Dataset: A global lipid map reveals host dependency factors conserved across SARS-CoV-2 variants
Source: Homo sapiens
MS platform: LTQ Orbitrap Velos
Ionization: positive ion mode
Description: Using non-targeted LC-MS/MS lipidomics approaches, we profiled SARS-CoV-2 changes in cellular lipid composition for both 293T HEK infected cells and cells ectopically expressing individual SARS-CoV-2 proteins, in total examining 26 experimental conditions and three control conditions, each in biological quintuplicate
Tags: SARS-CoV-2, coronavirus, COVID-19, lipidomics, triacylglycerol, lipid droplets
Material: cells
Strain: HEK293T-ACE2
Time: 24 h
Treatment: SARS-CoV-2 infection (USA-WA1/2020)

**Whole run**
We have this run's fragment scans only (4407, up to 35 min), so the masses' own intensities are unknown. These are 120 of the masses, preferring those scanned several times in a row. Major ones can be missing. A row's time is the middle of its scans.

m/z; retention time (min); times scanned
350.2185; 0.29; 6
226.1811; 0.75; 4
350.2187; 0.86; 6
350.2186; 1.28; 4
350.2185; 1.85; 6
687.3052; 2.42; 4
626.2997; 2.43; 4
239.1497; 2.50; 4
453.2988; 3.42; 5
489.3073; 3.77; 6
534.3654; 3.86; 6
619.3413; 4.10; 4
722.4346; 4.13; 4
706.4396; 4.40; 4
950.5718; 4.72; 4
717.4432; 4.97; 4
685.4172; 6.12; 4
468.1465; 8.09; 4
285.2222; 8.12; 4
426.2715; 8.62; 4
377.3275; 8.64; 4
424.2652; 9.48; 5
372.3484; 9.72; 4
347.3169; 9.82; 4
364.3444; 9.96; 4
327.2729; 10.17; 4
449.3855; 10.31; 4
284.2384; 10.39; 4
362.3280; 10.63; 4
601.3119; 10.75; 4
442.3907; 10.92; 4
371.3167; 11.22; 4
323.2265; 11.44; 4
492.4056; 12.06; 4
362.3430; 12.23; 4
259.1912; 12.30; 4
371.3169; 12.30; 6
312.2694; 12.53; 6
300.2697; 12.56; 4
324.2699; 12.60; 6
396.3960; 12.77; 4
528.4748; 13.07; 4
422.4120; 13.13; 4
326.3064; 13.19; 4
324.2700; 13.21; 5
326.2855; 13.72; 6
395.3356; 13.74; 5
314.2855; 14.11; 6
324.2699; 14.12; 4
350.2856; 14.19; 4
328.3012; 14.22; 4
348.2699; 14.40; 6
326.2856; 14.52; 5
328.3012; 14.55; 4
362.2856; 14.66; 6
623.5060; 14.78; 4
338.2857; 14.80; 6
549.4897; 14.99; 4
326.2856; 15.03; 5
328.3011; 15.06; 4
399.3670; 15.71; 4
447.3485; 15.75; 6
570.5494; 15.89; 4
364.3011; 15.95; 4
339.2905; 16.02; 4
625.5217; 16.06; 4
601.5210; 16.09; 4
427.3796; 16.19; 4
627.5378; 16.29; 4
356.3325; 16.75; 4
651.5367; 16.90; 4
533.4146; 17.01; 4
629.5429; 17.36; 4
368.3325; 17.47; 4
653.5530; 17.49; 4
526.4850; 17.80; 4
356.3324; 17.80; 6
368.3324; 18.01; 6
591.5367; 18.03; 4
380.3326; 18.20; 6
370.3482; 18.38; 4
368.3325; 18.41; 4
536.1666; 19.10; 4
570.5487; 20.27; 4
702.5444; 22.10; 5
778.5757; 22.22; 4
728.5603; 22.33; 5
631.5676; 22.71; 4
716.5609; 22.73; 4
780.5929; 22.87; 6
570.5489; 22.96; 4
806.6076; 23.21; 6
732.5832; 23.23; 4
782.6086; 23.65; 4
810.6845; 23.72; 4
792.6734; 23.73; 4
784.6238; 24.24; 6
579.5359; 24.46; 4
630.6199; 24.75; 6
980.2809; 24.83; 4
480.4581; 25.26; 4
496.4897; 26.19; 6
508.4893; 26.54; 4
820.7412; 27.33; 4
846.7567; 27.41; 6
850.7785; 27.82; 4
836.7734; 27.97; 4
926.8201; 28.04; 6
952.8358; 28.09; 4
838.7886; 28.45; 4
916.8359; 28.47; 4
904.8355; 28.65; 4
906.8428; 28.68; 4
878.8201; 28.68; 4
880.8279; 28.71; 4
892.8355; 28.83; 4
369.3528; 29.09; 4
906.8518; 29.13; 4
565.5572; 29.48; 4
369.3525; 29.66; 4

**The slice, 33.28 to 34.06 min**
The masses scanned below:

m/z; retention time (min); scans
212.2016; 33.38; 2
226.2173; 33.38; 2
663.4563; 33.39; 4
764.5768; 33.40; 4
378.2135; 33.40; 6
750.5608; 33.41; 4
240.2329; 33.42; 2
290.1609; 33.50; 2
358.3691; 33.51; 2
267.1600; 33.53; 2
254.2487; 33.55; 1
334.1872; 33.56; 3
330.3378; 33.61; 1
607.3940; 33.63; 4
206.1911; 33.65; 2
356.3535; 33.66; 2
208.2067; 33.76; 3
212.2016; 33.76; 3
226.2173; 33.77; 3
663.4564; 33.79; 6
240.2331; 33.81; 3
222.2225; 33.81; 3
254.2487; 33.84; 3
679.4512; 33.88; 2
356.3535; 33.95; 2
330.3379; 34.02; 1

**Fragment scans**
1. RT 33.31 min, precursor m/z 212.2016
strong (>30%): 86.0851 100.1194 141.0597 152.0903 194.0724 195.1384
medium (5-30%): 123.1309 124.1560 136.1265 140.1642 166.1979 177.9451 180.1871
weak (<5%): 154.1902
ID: Ion formula probably C13H26NO+. Some main peaks are unassigned, so the spectrum may be mixed.

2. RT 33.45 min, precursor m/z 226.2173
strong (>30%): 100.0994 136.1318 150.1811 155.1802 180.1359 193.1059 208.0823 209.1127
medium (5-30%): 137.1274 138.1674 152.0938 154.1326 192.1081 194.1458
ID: Ion formula probably C14H28NO+. A better scan would help confirm this. Some main peaks are unassigned, so the spectrum may be mixed.

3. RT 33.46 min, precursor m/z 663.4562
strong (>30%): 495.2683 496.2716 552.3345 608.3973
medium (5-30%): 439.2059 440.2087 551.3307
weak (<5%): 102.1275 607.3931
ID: Likely Tris(2,4-di-tert-butylphenyl)phosphate, CC(C)(C)c1ccc(OP(=O)(Oc2ccc(C(C)(C)C)cc2C(C)(C)C)Oc2ccc(C(C)(C)C)cc2C(C)(C)C)c(C(C)(C)C)c1 (C42H63O4P, [M+H]+).

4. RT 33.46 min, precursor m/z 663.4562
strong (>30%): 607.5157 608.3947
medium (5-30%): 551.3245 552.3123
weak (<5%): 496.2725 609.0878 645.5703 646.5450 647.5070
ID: The ion is C42H64O4P+. A better scan would help confirm this.

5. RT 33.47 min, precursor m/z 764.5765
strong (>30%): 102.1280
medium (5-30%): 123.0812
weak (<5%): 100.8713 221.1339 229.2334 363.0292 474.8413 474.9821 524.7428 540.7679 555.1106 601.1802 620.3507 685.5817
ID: Low-mass fragments fit 123.0812 C8H11O+, 102.1280 C6H16N+.

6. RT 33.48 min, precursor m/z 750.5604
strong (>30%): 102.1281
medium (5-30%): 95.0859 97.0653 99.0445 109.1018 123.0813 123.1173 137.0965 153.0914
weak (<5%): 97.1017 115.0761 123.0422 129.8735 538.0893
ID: Low-mass fragments fit 137.0965 C9H13O+, 123.1173 C9H15+, 123.0813 C8H11O+, 109.1018 C8H13+, 102.1281 C6H16N+, 99.0445 C5H7O2+, 97.0653 C6H9O+, 95.0859 C7H11+.

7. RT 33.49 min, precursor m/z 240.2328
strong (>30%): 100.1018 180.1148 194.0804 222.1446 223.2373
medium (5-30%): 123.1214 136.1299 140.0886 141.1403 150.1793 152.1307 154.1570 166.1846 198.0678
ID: Ion formula probably C15H30NO+. Some main peaks are unassigned, so the spectrum may be mixed.

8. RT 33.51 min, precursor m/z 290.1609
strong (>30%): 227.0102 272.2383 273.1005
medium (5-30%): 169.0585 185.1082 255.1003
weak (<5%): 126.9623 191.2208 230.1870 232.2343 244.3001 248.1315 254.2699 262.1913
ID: The ion is C13H24NO6+. A better scan would help confirm this. Some main peaks are unassigned, so the spectrum may be mixed.

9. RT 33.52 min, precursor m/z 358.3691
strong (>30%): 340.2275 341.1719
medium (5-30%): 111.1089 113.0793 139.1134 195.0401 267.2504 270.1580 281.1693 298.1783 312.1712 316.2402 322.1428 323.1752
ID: Ion formula probably C22H48NO2+. Some main peaks are unassigned, so the spectrum may be mixed.

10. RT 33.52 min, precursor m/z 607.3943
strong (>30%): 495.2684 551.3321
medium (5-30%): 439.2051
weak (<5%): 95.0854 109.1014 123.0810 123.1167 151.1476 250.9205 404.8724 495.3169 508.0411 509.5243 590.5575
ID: Likely formula C38H55O4P ([M+H]+, ion C38H56O4P+).
Possible structures for C38H55O4P [M+H]+ (probability):
- CC(C)(C)c1ccc(OP(=O)(Oc2ccc(C(C)(C)C)cc2C(C)(C)C)Oc2ccc(C(C)(C)C)cc2C(C)(C)C)cc1 (in silico): 0.16
- (2-tert-butylphenyl) bis(2,4-ditert-butylphenyl) phosphate, CC(C)(C)c1ccc(OP(=O)(Oc2ccccc2C(C)(C)C)Oc2ccc(C(C)(C)C)cc2C(C)(C)C)c(C(C)(C)C)c1: 0.04
- not listed: 0.80
Fragment ions:
- 109.1014 C8H13+
- 439.2051 C26H32O4P+
- 495.2684 C30H40O4P+
- 551.3321 C34H48O4P+ (C4H8 lost)

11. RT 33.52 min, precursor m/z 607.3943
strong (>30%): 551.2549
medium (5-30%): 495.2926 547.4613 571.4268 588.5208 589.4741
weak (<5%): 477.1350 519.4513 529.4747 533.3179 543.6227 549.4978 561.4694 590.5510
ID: Ion formula probably C38H56O4P+. A better scan would help confirm this. Some main peaks are unassigned, so the spectrum may be mixed.

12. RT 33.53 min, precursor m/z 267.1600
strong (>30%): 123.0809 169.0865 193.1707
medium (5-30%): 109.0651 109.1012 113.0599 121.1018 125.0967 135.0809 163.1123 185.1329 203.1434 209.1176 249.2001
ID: Likely formula C15H22O4 ([M+H]+, ion C15H23O4+).
Fragment ions:
- 109.0651 C7H9O+
- 109.1012 C8H13+
- 113.0599 C6H9O2+
- 121.1018 C9H13+
- 123.0809 C8H11O+
- 125.0967 C8H13O+
- 135.0809 C9H11O+
- 163.1123 C11H15O+
- 169.0865 C9H13O3+ (C6H10O lost)
- 185.1329 C14H17+
- 203.1434 C14H19O+ (CH2O2 + H2O lost)
- 209.1176 C12H17O3+ (C3H6O lost)

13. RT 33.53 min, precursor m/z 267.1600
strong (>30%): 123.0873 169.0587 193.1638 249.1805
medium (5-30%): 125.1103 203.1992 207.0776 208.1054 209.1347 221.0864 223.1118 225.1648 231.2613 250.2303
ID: The ion is C15H23O4+. A better scan would help confirm this. Some main peaks are unassigned, so the spectrum may be mixed.

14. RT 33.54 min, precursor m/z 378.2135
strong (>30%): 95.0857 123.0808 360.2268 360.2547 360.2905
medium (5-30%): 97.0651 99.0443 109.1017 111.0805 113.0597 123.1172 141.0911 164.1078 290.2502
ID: Low-mass fragments fit 164.1078 C10H14NO+, 123.1172 C9H15+, 123.0808 C8H11O+, 111.0805 C7H11O+, 109.1017 C8H13+, 99.0443 C5H7O2+, 97.0651 C6H9O+, 95.0857 C7H11+.

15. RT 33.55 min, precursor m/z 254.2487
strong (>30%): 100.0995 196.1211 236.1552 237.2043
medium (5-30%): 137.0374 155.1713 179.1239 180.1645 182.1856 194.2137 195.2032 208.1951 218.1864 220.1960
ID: Ion formula probably C16H32NO+. Some main peaks are unassigned, so the spectrum may be mixed.

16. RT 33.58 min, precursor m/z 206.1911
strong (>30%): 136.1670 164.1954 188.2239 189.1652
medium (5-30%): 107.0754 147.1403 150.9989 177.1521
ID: Ion formula probably C14H24N+. Some main peaks are unassigned, so the spectrum may be mixed.

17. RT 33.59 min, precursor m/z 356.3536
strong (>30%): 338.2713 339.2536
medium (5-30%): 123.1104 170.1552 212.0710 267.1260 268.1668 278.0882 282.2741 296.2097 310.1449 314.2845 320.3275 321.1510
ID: Ion formula probably C22H46NO2+. Some main peaks are unassigned, so the spectrum may be mixed.

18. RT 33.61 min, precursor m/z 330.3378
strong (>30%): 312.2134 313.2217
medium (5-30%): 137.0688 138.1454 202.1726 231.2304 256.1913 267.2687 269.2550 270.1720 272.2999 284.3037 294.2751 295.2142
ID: Ion formula probably C20H44NO2+. Some main peaks are unassigned, so the spectrum may be mixed.

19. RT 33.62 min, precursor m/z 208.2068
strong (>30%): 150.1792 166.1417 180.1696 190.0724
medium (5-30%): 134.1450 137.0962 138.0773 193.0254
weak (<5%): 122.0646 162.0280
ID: Ion formula probably C14H26N+. Some main peaks are unassigned, so the spectrum may be mixed.

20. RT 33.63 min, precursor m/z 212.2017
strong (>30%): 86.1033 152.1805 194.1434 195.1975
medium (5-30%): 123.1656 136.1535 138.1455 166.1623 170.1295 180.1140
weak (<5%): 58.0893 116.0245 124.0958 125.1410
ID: Ion formula probably C13H26NO+. A better scan would help confirm this. Some main peaks are unassigned, so the spectrum may be mixed.

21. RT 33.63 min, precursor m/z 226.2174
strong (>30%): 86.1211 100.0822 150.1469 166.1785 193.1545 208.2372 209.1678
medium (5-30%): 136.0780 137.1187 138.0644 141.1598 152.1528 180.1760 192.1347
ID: Ion formula probably C14H28NO+. A better scan would help confirm this. Some main peaks are unassigned, so the spectrum may be mixed.

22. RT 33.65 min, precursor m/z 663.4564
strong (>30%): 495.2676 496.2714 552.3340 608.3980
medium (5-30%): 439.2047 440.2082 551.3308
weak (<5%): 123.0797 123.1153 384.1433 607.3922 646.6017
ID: Likely Tris(2,4-di-tert-butylphenyl)phosphate, CC(C)(C)c1ccc(OP(=O)(Oc2ccc(C(C)(C)C)cc2C(C)(C)C)Oc2ccc(C(C)(C)C)cc2C(C)(C)C)c(C(C)(C)C)c1 (C42H63O4P, [M+H]+).

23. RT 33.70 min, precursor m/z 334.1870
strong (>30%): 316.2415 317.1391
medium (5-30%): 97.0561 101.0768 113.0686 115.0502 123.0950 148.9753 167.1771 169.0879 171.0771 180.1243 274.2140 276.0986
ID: Low-mass fragments fit 171.0771 C7H11N2O3+, 115.0502 C4H7N2O2+.

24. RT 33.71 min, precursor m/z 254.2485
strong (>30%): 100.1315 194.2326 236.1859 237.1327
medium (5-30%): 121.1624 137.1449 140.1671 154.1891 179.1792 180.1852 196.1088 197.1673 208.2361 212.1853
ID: Ion formula probably C16H32NO+. A better scan would help confirm this. Some main peaks are unassigned, so the spectrum may be mixed.

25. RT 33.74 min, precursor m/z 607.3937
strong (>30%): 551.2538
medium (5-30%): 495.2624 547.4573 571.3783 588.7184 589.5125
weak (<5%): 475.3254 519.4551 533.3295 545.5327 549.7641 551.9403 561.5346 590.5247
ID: Ion formula probably C38H56O4P+. A better scan would help confirm this. Some main peaks are unassigned, so the spectrum may be mixed.

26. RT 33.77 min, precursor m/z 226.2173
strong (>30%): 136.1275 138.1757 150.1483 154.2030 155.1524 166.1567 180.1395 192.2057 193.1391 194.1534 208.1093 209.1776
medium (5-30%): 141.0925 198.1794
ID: Ion formula probably C14H28NO+. A better scan would help confirm this. Some main peaks are unassigned, so the spectrum may be mixed.

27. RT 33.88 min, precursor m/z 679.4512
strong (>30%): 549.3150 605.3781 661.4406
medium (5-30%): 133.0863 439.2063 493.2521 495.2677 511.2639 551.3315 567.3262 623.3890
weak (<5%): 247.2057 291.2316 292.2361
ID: Formula candidates: C32H63N4O11+, score 0.10. Mass differences fit H2O to 661.4406. Low-mass fragments fit 133.0863 C6H13O3+.

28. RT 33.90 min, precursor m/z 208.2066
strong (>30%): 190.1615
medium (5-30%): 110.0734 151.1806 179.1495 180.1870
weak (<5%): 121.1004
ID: Ion formula probably C14H26N+. Some main peaks are unassigned, so the spectrum may be mixed.

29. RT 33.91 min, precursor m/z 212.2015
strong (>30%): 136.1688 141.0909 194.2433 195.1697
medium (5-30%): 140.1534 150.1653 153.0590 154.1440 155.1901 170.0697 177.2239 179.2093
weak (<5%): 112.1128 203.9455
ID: Ion formula probably C13H26NO+. A better scan would help confirm this. Some main peaks are unassigned, so the spectrum may be mixed.

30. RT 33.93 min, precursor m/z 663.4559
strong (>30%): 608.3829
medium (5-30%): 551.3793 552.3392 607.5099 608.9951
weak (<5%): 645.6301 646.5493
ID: The ion is C42H64O4P+. A better scan would help confirm this. Some main peaks are unassigned, so the spectrum may be mixed.

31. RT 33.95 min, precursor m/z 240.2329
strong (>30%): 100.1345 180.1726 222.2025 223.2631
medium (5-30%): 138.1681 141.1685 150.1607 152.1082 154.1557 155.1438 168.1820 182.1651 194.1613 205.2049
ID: Low-mass fragments fit 155.1438 C10H19O+.

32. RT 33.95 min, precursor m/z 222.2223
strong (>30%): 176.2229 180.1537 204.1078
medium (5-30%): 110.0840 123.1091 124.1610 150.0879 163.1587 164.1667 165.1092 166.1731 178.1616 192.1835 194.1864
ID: Ion formula probably C15H28N+. Some main peaks are unassigned, so the spectrum may be mixed.

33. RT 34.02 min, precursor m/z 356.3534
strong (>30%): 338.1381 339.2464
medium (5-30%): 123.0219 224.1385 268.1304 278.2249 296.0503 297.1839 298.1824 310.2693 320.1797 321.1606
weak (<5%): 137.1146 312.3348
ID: Ion formula probably C22H46NO2+. Some main peaks are unassigned, so the spectrum may be mixed.

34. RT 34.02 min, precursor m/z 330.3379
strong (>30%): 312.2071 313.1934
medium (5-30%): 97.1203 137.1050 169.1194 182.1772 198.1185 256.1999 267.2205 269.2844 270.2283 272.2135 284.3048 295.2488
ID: Ion formula probably C20H44NO2+. Some main peaks are unassigned, so the spectrum may be mixed.

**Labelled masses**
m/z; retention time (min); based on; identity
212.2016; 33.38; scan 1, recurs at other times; tentatively C13H26NO+ (the spectrum may be mixed) (perhaps background, or a peak's tail)
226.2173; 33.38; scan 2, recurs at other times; tentatively C14H28NO+ (the spectrum may be mixed) (perhaps background, or a peak's tail)
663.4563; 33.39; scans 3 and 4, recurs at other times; likely Tris(2,4-di-tert-butylphenyl)phosphate, C42H63O4P [M+H]+, usually a lab contaminant (perhaps background, or a peak's tail)
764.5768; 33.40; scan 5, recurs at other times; unknown (perhaps background, or a peak's tail)
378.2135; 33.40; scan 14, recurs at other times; unknown (perhaps background, or a peak's tail)
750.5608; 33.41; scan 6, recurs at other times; unknown (perhaps background, or a peak's tail)
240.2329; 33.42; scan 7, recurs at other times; tentatively C15H30NO+ (the spectrum may be mixed) (perhaps background, or a peak's tail)
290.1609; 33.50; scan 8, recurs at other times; probably C13H24NO6+ (the spectrum may be mixed) (perhaps background, or a peak's tail)
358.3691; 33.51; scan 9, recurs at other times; tentatively C22H48NO2+ (the spectrum may be mixed) (perhaps background, or a peak's tail)
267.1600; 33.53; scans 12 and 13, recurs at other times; probably C15H22O4 [M+H]+ (perhaps background, or a peak's tail)
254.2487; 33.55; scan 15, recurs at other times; tentatively C16H32NO+ (the spectrum may be mixed) (perhaps background, or a peak's tail)
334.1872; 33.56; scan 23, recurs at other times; unknown (perhaps background, or a peak's tail)
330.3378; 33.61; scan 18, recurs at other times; tentatively C20H44NO2+ (the spectrum may be mixed) (perhaps background, or a peak's tail)
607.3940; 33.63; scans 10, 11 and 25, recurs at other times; probably C38H55O4P [M+H]+ (perhaps background, or a peak's tail)
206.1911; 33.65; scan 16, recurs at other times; tentatively C14H24N+ (the spectrum may be mixed) (perhaps background, or a peak's tail)
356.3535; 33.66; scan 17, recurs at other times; tentatively C22H46NO2+ (the spectrum may be mixed) (perhaps background, or a peak's tail)
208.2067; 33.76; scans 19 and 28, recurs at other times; tentatively C14H26N+ (the spectrum may be mixed) (perhaps background, or a peak's tail)
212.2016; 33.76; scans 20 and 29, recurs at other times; tentatively C13H26NO+ (the spectrum may be mixed) (perhaps background, or a peak's tail)
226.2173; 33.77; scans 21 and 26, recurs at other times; tentatively C14H28NO+ (the spectrum may be mixed) (perhaps background, or a peak's tail)
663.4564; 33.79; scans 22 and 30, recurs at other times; likely Tris(2,4-di-tert-butylphenyl)phosphate, C42H63O4P [M+H]+, usually a lab contaminant (perhaps background, or a peak's tail)
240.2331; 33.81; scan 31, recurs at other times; unknown (perhaps background, or a peak's tail)
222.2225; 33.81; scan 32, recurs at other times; tentatively C15H28N+ (the spectrum may be mixed) (perhaps background, or a peak's tail)
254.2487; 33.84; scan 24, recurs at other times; tentatively C16H32NO+ (the spectrum may be mixed) (perhaps background, or a peak's tail)
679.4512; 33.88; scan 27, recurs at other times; unknown (perhaps background, or a peak's tail)
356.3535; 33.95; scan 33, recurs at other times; tentatively C22H46NO2+ (the spectrum may be mixed) (perhaps background, or a peak's tail)
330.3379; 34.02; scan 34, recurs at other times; tentatively C20H44NO2+ (the spectrum may be mixed) (perhaps background, or a peak's tail)